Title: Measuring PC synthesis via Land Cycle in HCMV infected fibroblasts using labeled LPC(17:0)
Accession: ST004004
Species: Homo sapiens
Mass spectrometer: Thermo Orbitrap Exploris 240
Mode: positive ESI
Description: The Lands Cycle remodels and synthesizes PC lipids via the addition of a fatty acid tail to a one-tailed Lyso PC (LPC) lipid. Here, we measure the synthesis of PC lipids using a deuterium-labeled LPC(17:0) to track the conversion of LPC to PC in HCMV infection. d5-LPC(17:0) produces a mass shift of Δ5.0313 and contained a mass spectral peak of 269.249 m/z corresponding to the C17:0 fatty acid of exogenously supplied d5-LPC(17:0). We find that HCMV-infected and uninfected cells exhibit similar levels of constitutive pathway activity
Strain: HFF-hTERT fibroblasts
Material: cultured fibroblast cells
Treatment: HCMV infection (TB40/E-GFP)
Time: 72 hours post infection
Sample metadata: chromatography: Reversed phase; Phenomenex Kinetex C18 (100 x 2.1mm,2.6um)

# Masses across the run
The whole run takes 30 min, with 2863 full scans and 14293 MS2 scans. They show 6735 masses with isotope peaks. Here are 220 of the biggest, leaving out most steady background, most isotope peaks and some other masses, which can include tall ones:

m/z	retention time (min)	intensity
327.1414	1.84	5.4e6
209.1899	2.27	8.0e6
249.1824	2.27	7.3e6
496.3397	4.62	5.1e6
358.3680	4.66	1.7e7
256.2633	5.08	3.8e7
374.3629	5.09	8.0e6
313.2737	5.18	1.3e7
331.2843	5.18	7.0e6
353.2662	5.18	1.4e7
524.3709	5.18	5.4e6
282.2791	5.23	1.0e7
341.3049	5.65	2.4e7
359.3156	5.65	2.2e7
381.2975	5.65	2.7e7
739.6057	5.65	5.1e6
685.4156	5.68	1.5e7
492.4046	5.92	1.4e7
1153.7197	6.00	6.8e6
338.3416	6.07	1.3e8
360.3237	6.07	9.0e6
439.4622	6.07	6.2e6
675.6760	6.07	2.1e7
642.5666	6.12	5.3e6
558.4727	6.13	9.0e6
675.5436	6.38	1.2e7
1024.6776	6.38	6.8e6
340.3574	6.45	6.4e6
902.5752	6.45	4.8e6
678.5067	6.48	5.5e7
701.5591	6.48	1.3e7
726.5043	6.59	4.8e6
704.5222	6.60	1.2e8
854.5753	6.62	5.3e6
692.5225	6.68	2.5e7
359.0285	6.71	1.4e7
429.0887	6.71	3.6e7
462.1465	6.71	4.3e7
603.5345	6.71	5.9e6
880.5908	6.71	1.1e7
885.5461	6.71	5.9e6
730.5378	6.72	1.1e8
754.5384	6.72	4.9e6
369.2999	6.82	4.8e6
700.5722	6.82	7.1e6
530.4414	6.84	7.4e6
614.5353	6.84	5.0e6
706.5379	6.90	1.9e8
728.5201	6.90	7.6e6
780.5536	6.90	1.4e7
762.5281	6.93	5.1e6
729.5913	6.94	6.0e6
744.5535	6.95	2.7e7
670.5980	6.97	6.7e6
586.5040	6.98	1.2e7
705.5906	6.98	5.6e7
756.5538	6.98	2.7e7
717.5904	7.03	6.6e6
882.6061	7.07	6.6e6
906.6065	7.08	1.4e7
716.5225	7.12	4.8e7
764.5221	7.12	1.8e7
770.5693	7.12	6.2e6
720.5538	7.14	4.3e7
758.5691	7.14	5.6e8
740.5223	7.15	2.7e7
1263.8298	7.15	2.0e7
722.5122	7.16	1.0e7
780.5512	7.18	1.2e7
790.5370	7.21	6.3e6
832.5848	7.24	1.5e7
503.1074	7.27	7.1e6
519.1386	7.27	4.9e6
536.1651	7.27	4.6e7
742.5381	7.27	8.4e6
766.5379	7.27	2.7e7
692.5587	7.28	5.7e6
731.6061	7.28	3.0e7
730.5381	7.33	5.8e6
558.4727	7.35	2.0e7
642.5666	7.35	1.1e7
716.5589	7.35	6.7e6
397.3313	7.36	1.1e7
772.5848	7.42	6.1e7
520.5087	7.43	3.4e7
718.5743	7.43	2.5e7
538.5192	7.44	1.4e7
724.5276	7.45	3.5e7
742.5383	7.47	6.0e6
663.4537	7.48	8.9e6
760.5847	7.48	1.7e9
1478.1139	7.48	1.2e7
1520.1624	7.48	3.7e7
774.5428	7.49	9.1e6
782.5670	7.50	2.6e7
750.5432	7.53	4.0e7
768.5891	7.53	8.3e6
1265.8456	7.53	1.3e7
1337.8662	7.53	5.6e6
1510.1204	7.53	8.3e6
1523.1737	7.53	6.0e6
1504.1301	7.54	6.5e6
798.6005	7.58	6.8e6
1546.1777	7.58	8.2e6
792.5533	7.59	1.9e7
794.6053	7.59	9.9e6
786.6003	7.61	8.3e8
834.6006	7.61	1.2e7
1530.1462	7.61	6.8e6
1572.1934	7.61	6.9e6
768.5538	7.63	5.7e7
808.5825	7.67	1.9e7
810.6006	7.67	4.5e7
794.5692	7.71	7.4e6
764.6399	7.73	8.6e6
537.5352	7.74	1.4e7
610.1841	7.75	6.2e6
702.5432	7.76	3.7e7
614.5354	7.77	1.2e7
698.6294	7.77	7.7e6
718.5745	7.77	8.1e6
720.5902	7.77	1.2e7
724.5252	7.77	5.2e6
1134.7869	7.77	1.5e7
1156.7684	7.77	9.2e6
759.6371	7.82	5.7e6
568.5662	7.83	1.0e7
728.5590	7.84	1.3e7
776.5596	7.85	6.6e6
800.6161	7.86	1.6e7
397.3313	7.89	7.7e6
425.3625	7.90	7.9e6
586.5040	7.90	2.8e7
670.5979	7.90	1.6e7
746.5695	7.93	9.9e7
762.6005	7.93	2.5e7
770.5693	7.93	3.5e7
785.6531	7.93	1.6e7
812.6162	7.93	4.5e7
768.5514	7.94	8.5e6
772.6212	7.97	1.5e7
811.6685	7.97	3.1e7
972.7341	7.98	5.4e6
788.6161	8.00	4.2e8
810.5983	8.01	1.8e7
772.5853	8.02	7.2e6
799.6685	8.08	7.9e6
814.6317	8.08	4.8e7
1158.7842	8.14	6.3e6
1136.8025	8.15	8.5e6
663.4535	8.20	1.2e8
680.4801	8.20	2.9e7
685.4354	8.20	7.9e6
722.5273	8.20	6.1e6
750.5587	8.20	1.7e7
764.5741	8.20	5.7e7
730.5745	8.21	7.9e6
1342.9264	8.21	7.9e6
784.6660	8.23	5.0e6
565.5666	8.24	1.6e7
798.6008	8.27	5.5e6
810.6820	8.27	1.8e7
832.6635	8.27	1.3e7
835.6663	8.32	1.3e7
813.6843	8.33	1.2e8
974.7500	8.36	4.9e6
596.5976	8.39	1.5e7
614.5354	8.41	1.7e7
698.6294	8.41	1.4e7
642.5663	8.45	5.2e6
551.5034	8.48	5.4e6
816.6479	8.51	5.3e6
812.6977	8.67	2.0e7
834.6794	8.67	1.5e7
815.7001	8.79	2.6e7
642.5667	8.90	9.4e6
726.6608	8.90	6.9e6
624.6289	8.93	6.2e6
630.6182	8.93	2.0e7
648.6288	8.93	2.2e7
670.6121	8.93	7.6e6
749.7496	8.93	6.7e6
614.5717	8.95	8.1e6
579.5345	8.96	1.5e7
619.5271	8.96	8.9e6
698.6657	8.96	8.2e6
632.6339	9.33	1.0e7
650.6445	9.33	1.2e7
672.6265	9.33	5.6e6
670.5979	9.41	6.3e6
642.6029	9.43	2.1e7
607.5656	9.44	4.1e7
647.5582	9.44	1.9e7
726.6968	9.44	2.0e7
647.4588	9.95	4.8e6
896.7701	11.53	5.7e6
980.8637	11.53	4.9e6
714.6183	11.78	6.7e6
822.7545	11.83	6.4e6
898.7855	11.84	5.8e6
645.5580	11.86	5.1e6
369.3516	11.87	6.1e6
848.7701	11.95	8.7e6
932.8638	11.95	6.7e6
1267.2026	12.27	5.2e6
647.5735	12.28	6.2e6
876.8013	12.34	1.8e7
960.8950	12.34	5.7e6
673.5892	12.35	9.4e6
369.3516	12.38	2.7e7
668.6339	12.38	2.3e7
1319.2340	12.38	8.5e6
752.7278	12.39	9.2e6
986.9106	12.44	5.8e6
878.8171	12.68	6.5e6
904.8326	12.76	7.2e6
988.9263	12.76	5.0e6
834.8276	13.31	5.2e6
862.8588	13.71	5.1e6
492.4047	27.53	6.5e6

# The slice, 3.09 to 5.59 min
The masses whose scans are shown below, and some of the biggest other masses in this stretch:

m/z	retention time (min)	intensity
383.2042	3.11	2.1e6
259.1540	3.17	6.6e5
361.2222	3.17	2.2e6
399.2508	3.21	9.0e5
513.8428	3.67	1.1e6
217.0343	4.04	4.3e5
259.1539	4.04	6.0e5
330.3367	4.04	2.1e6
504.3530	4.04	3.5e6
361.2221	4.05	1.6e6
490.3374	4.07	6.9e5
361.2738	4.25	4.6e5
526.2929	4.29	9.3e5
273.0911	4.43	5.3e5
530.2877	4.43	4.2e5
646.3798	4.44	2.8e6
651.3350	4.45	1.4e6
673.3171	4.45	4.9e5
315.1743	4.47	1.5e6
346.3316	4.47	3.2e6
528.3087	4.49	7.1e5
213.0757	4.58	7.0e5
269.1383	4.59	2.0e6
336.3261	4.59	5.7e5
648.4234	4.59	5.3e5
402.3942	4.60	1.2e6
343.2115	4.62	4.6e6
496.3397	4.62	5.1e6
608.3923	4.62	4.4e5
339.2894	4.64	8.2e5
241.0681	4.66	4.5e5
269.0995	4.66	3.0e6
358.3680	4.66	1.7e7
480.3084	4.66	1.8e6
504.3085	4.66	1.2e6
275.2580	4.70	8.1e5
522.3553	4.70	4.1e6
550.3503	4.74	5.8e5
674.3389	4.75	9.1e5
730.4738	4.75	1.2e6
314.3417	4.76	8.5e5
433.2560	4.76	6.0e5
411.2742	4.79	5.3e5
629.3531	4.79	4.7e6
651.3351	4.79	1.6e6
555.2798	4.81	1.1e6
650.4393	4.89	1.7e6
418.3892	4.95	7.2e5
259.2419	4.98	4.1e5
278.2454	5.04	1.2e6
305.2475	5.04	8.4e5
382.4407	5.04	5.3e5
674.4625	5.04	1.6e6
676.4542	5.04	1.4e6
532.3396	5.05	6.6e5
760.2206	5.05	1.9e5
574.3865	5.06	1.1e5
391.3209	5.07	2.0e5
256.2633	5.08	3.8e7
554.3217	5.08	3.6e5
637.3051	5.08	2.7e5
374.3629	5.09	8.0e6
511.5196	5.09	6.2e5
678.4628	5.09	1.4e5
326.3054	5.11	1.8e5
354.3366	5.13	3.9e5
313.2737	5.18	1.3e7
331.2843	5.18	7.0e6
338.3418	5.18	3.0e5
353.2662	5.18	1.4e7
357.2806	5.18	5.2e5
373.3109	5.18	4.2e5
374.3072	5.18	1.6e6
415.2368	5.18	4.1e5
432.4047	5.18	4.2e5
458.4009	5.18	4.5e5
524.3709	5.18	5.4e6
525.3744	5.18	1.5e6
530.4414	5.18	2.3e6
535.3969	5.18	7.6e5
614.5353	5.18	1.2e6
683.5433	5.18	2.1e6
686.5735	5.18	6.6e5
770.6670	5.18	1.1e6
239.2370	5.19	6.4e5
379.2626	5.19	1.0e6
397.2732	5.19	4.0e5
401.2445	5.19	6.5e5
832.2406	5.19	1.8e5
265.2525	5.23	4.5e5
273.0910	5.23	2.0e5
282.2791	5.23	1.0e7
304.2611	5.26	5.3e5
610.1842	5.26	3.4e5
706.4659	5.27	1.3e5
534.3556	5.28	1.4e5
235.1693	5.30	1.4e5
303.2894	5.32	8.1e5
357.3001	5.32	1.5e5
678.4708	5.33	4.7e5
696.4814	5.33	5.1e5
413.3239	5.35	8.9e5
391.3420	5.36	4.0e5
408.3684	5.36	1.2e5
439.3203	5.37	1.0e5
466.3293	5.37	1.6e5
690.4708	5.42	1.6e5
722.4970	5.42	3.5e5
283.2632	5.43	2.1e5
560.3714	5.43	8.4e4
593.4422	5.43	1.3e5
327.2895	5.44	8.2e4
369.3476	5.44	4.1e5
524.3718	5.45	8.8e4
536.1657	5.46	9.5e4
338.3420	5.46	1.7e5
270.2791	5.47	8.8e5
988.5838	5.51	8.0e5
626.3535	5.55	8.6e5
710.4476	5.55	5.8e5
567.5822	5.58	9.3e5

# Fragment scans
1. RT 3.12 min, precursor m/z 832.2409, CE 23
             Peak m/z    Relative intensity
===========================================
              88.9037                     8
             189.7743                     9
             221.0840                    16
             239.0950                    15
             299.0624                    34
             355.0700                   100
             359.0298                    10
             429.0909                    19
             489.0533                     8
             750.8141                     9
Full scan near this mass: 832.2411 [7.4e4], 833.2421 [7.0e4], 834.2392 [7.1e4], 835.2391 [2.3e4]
Reads as siloxane background ion. Estimated probability 0.95.

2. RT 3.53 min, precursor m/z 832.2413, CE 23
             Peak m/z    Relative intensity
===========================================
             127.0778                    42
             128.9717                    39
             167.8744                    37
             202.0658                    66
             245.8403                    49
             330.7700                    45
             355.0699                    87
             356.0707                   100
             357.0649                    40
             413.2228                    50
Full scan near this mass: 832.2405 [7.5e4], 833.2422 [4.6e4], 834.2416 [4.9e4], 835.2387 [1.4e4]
Reads as siloxane background ion. A better scan would help confirm this. Estimated probability 0.93.

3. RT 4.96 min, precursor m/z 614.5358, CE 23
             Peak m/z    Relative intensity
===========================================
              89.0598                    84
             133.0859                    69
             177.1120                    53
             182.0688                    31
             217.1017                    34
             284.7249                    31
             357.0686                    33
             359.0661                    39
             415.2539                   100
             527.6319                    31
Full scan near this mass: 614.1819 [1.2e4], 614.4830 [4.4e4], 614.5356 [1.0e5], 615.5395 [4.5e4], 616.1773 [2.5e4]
The ion is C36H72NO6+. A better scan would help confirm this. Some main peaks are unassigned, so the spectrum may be mixed.

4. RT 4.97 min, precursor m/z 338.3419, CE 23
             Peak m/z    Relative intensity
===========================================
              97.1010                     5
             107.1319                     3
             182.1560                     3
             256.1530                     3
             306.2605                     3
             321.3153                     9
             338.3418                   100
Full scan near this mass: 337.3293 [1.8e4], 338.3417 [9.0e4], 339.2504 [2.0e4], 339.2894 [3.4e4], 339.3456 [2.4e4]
The ion is C22H44NO+. Estimated probability 0.99.
Fragment ions:
- m/z 338.3418 C22H44NO+ precursor
- m/z 321.3153 C22H41O+
- m/z 97.1010 C7H13+

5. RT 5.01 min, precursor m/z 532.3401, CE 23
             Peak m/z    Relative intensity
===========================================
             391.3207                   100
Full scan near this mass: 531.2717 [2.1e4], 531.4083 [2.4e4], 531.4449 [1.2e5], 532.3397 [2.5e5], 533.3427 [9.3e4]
[M+H]+ of LPE 22:3, C27H50NO7P (rule-based lipid annotation).
Fragment ions:
- m/z 391.3207 C25H43O3+

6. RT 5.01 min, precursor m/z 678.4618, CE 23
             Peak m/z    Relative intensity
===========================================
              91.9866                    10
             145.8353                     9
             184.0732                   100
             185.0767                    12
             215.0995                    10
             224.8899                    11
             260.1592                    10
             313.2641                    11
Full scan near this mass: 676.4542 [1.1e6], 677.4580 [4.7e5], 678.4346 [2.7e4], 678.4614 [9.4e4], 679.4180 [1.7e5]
Tentatively the lipid PS O-29:2 (C35H66NO9P, [M+H]+). What was isolated is the M+2 isotope of that ion. Estimated probability 0.54.

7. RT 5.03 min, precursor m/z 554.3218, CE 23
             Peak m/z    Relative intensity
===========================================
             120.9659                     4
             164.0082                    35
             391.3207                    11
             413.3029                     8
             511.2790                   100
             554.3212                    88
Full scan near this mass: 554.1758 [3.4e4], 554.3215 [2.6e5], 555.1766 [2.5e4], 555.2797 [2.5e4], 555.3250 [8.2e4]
Appears at about the same time as scan 5, and together they fit one molecule, C27H50NO7P, as [M+H]+ there and [M+Na]+ here. Likely the lipid PE O-22:3 (C27H50NO7P, [M+Na]+). Estimated probability 0.88.
Fragment ions:
- m/z 554.3212 C27H50NNaO7P+ precursor
- m/z 511.2790 C25H45NaO7P+
- m/z 391.3207 C25H43O3+
- m/z 164.0082 C2H8NNaO4P+

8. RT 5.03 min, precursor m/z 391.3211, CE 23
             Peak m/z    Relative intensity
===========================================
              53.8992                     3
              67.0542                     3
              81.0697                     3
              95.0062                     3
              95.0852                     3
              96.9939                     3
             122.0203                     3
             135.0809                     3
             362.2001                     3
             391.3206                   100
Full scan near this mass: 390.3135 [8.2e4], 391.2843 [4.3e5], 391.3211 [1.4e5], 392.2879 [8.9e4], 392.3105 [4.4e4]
Appears at about the same time as scan 5, which has this ion among its fragments, so it may be a piece broken off in the ion source. Going by this scan only: Tentative composition C25H43O3+. A better scan would help confirm this. Estimated probability 0.72. The spectrum may be mixed.
Structure candidates for C25H42O3 [M+H]+, most likely first:
- 4-hydroxy-3-icos-19-en-11-ynyl-5-methyloxolan-2-one, C=CCCCCCCC#CCCCCCCCCCCC1C(=O)OC(C)C1O (0.10)
- something else (0.90)
Fragment ions:
- m/z 391.3206 C25H43O3+ precursor
- m/z 135.0809 C9H11O+
- m/z 95.0852 C7H11+
- m/z 81.0697 C6H9+
- m/z 67.0542 C5H7+

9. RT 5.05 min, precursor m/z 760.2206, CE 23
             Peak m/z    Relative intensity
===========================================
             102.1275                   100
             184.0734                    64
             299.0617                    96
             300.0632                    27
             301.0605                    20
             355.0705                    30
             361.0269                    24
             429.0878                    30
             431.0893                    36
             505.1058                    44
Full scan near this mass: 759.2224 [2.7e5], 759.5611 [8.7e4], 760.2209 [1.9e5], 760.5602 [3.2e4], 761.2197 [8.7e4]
Not annotated.

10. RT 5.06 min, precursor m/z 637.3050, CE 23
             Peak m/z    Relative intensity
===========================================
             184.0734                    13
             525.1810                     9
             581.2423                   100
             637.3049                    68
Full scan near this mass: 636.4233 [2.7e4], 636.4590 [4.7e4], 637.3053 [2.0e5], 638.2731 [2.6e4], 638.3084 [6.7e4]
Formula candidates: C28H46N4NaO11+ 0.26; C29H49O15+ 0.15. Precursor loses C4H8 to 581.2423.

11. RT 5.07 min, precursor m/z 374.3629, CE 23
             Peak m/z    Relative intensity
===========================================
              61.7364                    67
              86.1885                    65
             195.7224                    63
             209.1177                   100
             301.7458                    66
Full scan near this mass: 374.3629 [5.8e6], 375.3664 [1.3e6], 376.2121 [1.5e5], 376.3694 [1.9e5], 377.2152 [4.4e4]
Tentative composition C22H48NO3+. A better scan would help confirm this. Some main peaks are unassigned, so the spectrum may be mixed.

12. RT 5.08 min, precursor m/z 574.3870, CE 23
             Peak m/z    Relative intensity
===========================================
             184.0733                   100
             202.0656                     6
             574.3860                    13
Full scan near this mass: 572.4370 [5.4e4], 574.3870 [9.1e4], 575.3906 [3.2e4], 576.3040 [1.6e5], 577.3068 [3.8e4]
C30H57NO7P+; most likely C30H56NO7P as [M+H]+. No structure assigned. Estimated probability 0.81. Likely class: Glycerophospholipids.
Fragment ions:
- m/z 574.3860 C30H57NO7P+ precursor
- m/z 202.0656 C15H8N+
- m/z 184.0733 C5H15NO4P+

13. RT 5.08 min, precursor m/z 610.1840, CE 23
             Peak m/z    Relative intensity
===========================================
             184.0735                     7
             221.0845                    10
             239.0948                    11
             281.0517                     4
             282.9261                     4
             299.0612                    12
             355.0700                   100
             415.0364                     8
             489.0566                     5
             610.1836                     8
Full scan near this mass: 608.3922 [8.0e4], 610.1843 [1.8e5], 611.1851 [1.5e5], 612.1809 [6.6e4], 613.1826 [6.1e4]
Reads as siloxane background ion. Estimated probability 0.95.

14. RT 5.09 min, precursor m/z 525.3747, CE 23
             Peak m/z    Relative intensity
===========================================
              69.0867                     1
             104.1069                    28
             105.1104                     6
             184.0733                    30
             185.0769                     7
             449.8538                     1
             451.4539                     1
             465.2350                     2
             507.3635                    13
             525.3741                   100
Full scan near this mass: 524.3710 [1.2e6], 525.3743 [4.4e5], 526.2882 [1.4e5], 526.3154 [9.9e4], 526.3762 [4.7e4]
The ion is C26H55NO7P+. Estimated probability 0.98. Likely class: Glycerophospholipids. What was isolated is the M+1 isotope of that ion.

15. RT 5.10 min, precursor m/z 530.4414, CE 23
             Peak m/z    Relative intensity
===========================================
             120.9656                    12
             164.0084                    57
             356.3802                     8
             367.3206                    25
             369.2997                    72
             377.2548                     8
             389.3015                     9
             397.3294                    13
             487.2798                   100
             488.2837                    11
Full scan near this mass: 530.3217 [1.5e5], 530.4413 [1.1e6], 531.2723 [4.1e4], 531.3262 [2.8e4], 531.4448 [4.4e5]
The ion is C30H60NO6+.

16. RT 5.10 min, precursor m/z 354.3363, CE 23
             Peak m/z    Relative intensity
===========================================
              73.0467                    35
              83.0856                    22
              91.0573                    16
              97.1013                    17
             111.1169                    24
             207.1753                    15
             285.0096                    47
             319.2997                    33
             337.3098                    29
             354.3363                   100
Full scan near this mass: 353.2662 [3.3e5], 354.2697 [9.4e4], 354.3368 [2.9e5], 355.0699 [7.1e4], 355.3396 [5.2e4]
The ion is C22H44NO2+.

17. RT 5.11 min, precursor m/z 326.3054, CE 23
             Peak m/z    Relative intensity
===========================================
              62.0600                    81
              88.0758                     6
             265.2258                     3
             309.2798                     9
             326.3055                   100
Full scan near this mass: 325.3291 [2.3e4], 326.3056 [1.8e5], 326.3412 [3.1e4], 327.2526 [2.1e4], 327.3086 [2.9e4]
NAE 18:1, C20H39NO2, [M+H]+; N-acylethanolamine by its class-specific fragments.
Fragment ions:
- m/z 326.3055 C20H40NO2+ precursor
- m/z 88.0758 C4H10NO+
- m/z 62.0600 C2H8NO+

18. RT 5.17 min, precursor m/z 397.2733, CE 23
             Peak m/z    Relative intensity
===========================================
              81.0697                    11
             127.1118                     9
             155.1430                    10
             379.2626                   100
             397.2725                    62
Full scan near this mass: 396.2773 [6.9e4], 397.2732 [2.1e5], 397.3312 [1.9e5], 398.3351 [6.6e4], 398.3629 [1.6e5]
Precursor ion composition C26H37O3+; no structure assigned.
Fragment ions:
- m/z 397.2725 C26H37O3+ precursor
- m/z 379.2626 C26H35O2+
- m/z 155.1430 C10H19O+
- m/z 127.1118 C8H15O+
- m/z 81.0697 C6H9+

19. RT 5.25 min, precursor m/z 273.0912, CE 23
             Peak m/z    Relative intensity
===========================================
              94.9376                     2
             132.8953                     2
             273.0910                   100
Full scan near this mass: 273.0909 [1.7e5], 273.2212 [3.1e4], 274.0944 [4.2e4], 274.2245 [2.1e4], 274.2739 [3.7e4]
Tentative composition C19H13O2+. A better scan would help confirm this.

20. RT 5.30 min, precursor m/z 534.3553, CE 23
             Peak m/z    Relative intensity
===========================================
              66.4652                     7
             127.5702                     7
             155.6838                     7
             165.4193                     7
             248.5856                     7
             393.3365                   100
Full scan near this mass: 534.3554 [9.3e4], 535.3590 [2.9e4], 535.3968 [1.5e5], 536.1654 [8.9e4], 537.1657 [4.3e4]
Tentative composition C27H53NO7P+. Estimated probability 0.81. Likely class: Glycerophospholipids. A better scan would help confirm this.
Fragment ions:
- m/z 393.3365 C25H45O3+

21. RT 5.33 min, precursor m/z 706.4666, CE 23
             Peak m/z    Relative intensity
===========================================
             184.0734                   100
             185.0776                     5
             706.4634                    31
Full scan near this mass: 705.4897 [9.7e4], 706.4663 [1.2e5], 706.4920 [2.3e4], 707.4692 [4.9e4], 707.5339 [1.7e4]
The ion is C36H69NO10P+. Estimated probability 0.98. Likely class: Glycerophospholipids.
Fragment ions:
- m/z 706.4634 C36H69NO10P+ precursor
- m/z 184.0734 C5H15NO4P+

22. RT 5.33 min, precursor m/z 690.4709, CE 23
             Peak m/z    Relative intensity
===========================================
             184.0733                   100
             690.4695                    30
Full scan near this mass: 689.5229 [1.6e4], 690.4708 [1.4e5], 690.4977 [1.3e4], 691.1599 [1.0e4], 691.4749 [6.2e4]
Likely the lipid PS 30:0 (C36H70NO10P, [M+H-H2O]+). A better scan would help confirm this. Estimated probability 0.74.
Fragment ions:
- m/z 690.4695 C36H69NO9P+ precursor
- m/z 184.0733 C5H15NO4P+

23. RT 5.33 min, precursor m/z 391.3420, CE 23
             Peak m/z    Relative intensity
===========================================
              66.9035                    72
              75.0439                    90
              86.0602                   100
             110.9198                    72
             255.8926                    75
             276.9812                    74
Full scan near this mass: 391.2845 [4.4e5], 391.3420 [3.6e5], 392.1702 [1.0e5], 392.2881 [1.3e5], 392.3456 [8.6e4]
The ion is C22H47O5+. A better scan would help confirm this. Some main peaks are unassigned, so the spectrum may be mixed. The spectrum may be mixed.

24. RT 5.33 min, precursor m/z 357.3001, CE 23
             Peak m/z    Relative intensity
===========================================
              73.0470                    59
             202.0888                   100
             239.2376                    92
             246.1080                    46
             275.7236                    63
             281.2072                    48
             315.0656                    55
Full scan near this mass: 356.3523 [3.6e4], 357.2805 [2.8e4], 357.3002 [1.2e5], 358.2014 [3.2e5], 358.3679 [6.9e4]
Tentative composition C21H41O4+. A better scan would help confirm this.

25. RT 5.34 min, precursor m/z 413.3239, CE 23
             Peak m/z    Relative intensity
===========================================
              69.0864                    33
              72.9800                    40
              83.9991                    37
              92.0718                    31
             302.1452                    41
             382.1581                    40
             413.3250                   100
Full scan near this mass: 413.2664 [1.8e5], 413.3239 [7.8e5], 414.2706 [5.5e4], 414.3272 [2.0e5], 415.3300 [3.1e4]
Tentative composition C22H46NaO5+. This ion alone may not settle the call. Some main peaks are unassigned, so the spectrum may be mixed.

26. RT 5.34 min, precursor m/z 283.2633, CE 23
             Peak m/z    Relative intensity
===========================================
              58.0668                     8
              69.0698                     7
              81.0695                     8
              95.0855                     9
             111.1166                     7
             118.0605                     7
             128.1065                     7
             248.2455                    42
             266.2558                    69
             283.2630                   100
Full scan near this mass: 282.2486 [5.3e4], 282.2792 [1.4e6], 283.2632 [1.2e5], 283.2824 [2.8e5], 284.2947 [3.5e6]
Tentative composition C18H35O2+. This ion alone may not settle the call. The spectrum may be mixed.

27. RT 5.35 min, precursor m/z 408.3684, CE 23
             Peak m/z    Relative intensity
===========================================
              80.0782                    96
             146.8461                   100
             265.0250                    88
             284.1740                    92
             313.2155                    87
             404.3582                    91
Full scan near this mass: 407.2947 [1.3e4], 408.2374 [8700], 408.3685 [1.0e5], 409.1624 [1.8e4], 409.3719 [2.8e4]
Elutes with scan 25, and together they fit one molecule, C22H46O5, as [M+Na]+ there and [M+NH4]+ here. So this ion is probably C22H50NO5+.

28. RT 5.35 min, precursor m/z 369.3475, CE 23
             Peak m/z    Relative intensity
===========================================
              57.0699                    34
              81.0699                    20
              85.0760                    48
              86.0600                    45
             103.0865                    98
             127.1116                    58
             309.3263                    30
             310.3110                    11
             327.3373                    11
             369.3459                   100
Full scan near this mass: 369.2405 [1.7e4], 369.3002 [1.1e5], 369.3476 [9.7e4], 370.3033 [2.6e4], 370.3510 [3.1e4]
C22H45N2O2+; most likely C22H44N2O2 as [M+H]+. No structure assigned. Estimated probability 0.88. The spectrum may be mixed.
Structure candidates for C22H44N2O2 [M+H]+, most likely first:
- CCCCCCCCCCCCCCCCCC(=O)NCCNC(C)=O (in silico) (0.19)
- something else (0.81)
Fragment ions:
- m/z 369.3459 C22H45N2O2+ precursor
- m/z 327.3373 C20H43N2O+
- m/z 310.3110 C20H40NO+
- m/z 309.3263 C20H41N2+
- m/z 127.1116 C8H15O+
- m/z 103.0865 C4H11N2O+
- m/z 86.0600 C4H8NO+
- m/z 85.0760 C4H9N2+
- m/z 81.0699 C6H9+
- m/z 57.0699 C4H9+

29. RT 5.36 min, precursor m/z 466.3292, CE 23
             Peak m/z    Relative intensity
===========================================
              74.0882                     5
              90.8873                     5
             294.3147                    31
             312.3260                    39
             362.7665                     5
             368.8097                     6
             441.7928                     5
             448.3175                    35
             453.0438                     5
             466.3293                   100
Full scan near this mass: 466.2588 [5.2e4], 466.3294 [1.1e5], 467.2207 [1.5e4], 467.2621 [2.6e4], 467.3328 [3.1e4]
C23H49NO6P+; most likely C23H48NO6P as [M+H]+. No structure assigned. Estimated probability 0.83. Likely class: Glycerophospholipids.
Fragment ions:
- m/z 466.3293 C23H49NO6P+ precursor
- m/z 448.3175 C23H47NO5P+
- m/z 312.3260 C20H42NO+
- m/z 294.3147 C20H40N+

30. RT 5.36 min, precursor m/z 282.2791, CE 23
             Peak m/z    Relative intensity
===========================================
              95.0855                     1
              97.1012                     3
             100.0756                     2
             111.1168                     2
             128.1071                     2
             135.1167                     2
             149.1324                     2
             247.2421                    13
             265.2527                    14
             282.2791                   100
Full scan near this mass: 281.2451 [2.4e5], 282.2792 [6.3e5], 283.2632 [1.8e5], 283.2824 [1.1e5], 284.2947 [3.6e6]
Tentatively the lipid FA 18:1 amide (C18H35NO, [M+H]+). Estimated probability 0.60.
Fragment ions:
- m/z 282.2791 C18H36NO+ precursor
- m/z 265.2527 C18H33O+
- m/z 247.2421 C18H31+
- m/z 149.1324 C11H17+
- m/z 135.1167 C10H15+
- m/z 128.1071 C7H14NO+
- m/z 111.1168 C8H15+
- m/z 100.0756 C5H10NO+
- m/z 97.1012 C7H13+
- m/z 95.0855 C7H11+

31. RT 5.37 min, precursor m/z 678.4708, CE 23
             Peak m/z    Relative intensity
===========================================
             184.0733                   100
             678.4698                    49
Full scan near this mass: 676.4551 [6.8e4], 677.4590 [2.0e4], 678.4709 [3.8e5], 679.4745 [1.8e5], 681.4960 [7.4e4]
Tentative composition C35H69NO9P+. A better scan would help confirm this. Estimated probability 0.82.
Fragment ions:
- m/z 678.4698 C35H69NO9P+ precursor
- m/z 184.0733 C5H15NO4P+

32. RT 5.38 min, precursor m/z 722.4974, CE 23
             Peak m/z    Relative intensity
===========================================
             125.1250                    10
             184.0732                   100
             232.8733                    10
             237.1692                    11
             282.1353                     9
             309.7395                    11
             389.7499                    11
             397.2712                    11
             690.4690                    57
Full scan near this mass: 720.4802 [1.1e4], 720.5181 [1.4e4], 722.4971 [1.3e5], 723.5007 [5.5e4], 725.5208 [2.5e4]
Tentative composition C37H73NO10P+. A better scan would help confirm this. Estimated probability 0.72.
Fragment ions:
- m/z 690.4690 C36H69NO9P+
- m/z 397.2712 C19H42O6P+
- m/z 237.1692 C11H25O5+
- m/z 184.0732 C5H15NO4P+

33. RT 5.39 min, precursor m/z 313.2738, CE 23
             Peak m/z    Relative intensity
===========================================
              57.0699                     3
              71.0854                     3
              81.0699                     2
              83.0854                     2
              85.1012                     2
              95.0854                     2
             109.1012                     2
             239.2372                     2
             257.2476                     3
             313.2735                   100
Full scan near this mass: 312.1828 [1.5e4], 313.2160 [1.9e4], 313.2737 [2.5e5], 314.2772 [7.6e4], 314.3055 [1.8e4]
Likely the lipid MG 16:0 (C19H38O4, [M+H-H2O]+). Estimated probability 0.87.
Fragment ions:
- m/z 313.2735 C19H37O3+ precursor
- m/z 257.2476 C16H33O2+
- m/z 239.2372 C16H31O+
- m/z 109.1012 C8H13+
- m/z 95.0854 C7H11+
- m/z 85.1012 C6H13+
- m/z 83.0854 C6H11+
- m/z 81.0699 C6H9+
- m/z 71.0854 C5H11+
- m/z 57.0699 C4H9+

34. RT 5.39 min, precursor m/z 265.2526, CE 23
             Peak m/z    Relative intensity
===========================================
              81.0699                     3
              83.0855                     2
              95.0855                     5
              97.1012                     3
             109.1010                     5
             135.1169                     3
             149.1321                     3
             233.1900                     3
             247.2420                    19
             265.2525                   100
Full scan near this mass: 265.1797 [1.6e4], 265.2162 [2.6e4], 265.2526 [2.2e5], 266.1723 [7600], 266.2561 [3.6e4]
Elutes with scan 30, and the two masses fit one molecule, C18H35NO, as [M+H]+ there and [M+H-NH3]+ here. So this ion is probably C18H33O+.
Fragment ions:
- m/z 265.2525 C18H33O+ precursor
- m/z 247.2420 C18H31+
- m/z 149.1321 C11H17+
- m/z 135.1169 C10H15+
- m/z 109.1010 C8H13+
- m/z 97.1012 C7H13+
- m/z 95.0855 C7H11+
- m/z 83.0855 C6H11+
- m/z 81.0699 C6H9+

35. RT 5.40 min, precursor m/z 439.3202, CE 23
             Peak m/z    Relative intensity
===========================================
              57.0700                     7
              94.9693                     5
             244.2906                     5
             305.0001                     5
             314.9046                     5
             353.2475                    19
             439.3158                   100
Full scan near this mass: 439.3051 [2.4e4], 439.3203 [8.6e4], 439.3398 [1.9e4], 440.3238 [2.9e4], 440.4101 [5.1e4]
Formula candidates: C29H43O3+ 0.29.

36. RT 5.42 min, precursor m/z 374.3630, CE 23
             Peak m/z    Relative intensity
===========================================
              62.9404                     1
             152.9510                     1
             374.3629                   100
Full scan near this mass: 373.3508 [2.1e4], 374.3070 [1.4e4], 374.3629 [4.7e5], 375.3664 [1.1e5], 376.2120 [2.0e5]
Tentative composition C22H48NO3+. A better scan would help confirm this.

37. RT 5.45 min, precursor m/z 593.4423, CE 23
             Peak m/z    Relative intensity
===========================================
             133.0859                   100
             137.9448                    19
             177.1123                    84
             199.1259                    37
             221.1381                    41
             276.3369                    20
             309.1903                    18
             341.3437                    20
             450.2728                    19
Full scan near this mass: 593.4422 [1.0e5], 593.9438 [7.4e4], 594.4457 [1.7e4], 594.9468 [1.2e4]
Formula candidates: C35H61O7+ 0.15.

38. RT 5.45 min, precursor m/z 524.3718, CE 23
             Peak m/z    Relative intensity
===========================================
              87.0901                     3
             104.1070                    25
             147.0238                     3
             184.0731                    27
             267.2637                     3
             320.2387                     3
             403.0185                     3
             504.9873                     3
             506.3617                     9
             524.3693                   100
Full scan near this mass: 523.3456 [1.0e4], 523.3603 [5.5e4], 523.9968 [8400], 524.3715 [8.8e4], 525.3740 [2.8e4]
[M+H]+ of LPC 18:0, C26H54NO7P (rule-based lipid annotation).
Fragment ions:
- m/z 524.3693 C26H55NO7P+ precursor
- m/z 506.3617 C26H53NO6P+
- m/z 184.0731 C5H15NO4P+
- m/z 104.1070 C5H14NO+

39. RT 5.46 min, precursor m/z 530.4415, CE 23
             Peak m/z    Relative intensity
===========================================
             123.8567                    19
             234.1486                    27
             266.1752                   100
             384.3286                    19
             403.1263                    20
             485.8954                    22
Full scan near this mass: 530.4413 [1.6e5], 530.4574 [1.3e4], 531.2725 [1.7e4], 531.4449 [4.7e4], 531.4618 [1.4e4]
Tentative composition C30H60NO6+. A better scan would help confirm this. Estimated probability 0.72.
Fragment ions:
- m/z 266.1752 C15H24NO3+
- m/z 234.1486 C14H20NO2+

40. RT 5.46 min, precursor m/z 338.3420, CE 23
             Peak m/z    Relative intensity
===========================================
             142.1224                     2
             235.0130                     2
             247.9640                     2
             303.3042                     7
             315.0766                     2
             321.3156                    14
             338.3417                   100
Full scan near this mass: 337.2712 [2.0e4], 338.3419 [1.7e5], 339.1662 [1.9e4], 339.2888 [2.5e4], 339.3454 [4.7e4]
The ion is C22H44NO+. Estimated probability 1.00.
Fragment ions:
- m/z 338.3417 C22H44NO+ precursor
- m/z 321.3156 C22H41O+
- m/z 303.3042 C22H39+
- m/z 142.1224 C8H16NO+

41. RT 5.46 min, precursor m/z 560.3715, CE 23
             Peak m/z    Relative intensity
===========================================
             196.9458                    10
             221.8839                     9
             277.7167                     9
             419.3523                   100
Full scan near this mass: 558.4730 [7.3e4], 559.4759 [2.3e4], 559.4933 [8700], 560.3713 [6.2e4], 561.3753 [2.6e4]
Tentative composition C29H55NO7P+. Estimated probability 0.84. Likely class: Glycerophospholipids.
Fragment ions:
- m/z 419.3523 C27H47O3+

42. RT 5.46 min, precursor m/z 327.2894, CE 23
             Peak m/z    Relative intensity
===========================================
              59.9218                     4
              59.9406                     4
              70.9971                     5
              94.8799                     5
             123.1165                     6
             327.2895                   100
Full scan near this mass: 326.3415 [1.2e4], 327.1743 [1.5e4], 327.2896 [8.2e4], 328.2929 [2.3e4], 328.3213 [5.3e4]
The ion is C20H39O3+. A better scan would help confirm this.

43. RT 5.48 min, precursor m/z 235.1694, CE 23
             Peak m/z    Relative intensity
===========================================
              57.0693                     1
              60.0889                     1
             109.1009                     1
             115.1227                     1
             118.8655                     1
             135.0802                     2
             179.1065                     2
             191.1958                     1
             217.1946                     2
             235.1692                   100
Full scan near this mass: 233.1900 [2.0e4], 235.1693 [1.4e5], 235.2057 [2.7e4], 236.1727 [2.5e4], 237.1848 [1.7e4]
Tentative composition C15H23O2+. Possibly formed in the source.

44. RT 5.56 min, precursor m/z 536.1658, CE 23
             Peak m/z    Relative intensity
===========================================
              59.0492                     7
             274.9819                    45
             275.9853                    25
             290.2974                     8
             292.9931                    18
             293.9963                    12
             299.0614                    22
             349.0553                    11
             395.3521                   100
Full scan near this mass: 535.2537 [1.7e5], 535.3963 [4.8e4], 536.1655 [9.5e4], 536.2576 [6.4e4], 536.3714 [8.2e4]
Reads as siloxane background ion. A better scan would help confirm this. Estimated probability 0.93. The spectrum may be mixed.

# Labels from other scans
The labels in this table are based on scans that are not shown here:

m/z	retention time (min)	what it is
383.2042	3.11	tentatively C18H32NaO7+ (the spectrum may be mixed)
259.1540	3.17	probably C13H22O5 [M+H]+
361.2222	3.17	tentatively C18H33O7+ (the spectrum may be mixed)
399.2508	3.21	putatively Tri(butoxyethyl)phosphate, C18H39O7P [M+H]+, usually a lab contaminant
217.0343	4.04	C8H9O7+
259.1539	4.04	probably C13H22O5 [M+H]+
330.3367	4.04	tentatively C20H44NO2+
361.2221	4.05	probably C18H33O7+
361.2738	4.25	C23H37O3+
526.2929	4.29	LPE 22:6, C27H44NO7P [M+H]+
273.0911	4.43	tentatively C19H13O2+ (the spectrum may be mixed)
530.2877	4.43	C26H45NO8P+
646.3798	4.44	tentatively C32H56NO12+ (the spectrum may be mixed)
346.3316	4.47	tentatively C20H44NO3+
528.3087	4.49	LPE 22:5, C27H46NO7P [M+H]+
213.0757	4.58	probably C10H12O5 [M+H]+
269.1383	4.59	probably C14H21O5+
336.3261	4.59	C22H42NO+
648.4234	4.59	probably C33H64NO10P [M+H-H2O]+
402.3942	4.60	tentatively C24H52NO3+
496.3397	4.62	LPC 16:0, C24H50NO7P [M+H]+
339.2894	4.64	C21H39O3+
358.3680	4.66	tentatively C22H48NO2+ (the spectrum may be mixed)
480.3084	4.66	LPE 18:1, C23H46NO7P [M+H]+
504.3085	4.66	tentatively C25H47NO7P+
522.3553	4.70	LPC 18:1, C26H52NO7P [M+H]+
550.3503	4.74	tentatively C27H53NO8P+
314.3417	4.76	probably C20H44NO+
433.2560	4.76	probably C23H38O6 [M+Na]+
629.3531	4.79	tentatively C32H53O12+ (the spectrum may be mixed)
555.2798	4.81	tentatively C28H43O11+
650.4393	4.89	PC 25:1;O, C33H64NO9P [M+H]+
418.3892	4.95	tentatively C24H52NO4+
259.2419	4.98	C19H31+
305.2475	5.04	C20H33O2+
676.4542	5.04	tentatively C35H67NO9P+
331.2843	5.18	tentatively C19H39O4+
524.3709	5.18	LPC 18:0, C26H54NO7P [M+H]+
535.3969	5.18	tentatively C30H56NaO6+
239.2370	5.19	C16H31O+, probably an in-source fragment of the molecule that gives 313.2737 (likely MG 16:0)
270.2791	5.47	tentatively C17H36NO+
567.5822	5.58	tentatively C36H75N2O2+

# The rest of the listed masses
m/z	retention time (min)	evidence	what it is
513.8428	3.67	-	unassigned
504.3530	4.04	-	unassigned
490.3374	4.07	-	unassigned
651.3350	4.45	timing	probably [M+Na]+ of the molecule that gives 646.3798 (tentatively C32H52O12)
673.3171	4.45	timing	probably [M+2Na-H]+ of the molecule that gives 646.3798 (tentatively C32H52O12)
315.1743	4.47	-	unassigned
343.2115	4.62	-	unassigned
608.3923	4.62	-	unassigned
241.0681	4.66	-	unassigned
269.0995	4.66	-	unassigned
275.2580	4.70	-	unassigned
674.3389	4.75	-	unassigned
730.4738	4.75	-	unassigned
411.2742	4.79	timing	probably [M+H]+ of the molecule that gives 433.2560 (C23H38O6)
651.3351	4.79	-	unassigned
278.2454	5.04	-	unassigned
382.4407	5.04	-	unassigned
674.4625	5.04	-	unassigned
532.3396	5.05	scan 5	LPE 22:3, C27H50NO7P [M+H]+
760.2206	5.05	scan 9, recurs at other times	unassigned (perhaps background, or a peak's tail)
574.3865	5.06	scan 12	probably C30H56NO7P [M+H]+
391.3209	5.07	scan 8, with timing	C25H43O3+, probably an in-source fragment of the molecule that gives 532.3396 (LPE 22:3)
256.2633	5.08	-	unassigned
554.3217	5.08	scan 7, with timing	probably [M+Na]+ of the molecule that gives 532.3396 (LPE 22:3)
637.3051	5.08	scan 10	unassigned
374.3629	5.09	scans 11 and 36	tentatively C22H48NO3+ (the spectrum may be mixed)
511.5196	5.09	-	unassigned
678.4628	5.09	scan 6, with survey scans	probably an isotope peak of 676.4542
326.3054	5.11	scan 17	NAE 18:1, C20H39NO2 [M+H]+
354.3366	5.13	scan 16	probably C22H44NO2+
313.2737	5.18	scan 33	likely MG 16:0, C19H38O4 [M+H-H2O]+
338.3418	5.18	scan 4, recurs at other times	C22H44NO+ (perhaps background, or a peak's tail)
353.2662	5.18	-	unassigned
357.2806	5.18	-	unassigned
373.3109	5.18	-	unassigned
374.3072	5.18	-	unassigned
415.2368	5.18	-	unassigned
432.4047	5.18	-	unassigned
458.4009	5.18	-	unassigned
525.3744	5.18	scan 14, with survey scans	probably an isotope peak of 524.3709
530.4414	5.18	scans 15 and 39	probably C30H60NO6+
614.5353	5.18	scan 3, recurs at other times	probably C36H72NO6+ (the spectrum may be mixed) (perhaps background, or a peak's tail)
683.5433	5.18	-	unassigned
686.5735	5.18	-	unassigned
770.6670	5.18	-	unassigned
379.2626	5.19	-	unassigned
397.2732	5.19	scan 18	C26H37O3+
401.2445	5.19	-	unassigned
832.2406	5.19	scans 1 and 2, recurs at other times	probably a siloxane background ion (perhaps background, or a peak's tail)
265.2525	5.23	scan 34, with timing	probably [M+H-NH3]+ of the molecule that gives 282.2791 (tentatively FA 18:1 amide), usually a lab contaminant
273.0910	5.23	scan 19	tentatively C19H13O2+
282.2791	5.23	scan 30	tentatively FA 18:1 amide, C18H35NO [M+H]+, usually a lab contaminant
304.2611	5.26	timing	probably [M+Na]+ of the molecule that gives 282.2791 (tentatively FA 18:1 amide), usually a lab contaminant
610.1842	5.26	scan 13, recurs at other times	probably a siloxane background ion (perhaps background, or a peak's tail)
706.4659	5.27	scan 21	C36H69NO10P+
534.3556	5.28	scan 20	tentatively C27H53NO7P+
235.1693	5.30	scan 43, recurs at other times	tentatively C15H23O2+ (perhaps background, or a peak's tail)
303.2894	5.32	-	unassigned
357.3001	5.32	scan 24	tentatively C21H41O4+
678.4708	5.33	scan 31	tentatively C35H69NO9P+
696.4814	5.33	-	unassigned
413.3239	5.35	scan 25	tentatively C22H46NaO5+ (the spectrum may be mixed), which with 391.3420 and 408.3684 fits [M+Na]+ of C22H46O5
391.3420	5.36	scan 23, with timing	probably [M+H]+ of the molecule that gives 413.3239 (tentatively C22H46O5)
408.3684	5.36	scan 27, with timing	probably [M+NH4]+ of the molecule that gives 413.3239 (tentatively C22H46O5)
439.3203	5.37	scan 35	unassigned
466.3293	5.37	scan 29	probably C23H48NO6P [M+H]+
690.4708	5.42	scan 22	likely PS 30:0, C36H70NO10P [M+H-H2O]+
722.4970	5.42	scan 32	tentatively C37H73NO10P+
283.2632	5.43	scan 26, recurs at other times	tentatively C18H35O2+ (the spectrum may be mixed) (perhaps background, or a peak's tail)
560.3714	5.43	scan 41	tentatively C29H55NO7P+
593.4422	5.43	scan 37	unassigned
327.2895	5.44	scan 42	probably C20H39O3+
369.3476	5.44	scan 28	probably C22H44N2O2 [M+H]+ (the spectrum may be mixed)
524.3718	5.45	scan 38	LPC 18:0, C26H54NO7P [M+H]+
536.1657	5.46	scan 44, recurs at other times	probably a siloxane background ion (perhaps background, or a peak's tail)
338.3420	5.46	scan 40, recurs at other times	C22H44NO+ (perhaps background, or a peak's tail)
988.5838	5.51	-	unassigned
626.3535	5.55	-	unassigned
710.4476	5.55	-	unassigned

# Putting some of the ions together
- At 4.44 min, 3 masses probably come from one molecule, C32H52O12: 646.3798 [M+NH4]+, 651.3350 [M+Na]+ and 673.3171 [M+2Na-H]+.
- At 4.76 min, 2 masses probably come from one molecule, C23H38O6: 433.2560 [M+Na]+ and 411.2742 [M+H]+.
- At 5.05 min, 3 masses probably come from one molecule, LPE 22:3 (C27H50NO7P): 532.3396 [M+H]+, 554.3217 [M+Na]+ and 391.3209 fragment.
- At 5.18 min, 2 masses probably come from one molecule, likely MG 16:0 (C19H38O4): 313.2737 [M+H-H2O]+ and 239.2370 fragment.
- At 5.23 min, 3 masses probably come from one molecule, tentatively FA 18:1 amide (C18H35NO), usually a lab contaminant: 282.2791 [M+H]+, 304.2611 [M+Na]+ and 265.2525 [M+H-NH3]+.
- At 5.35 min, 3 masses probably come from one molecule, C22H46O5: 413.3239 [M+Na]+, 391.3420 [M+H]+ and 408.3684 [M+NH4]+.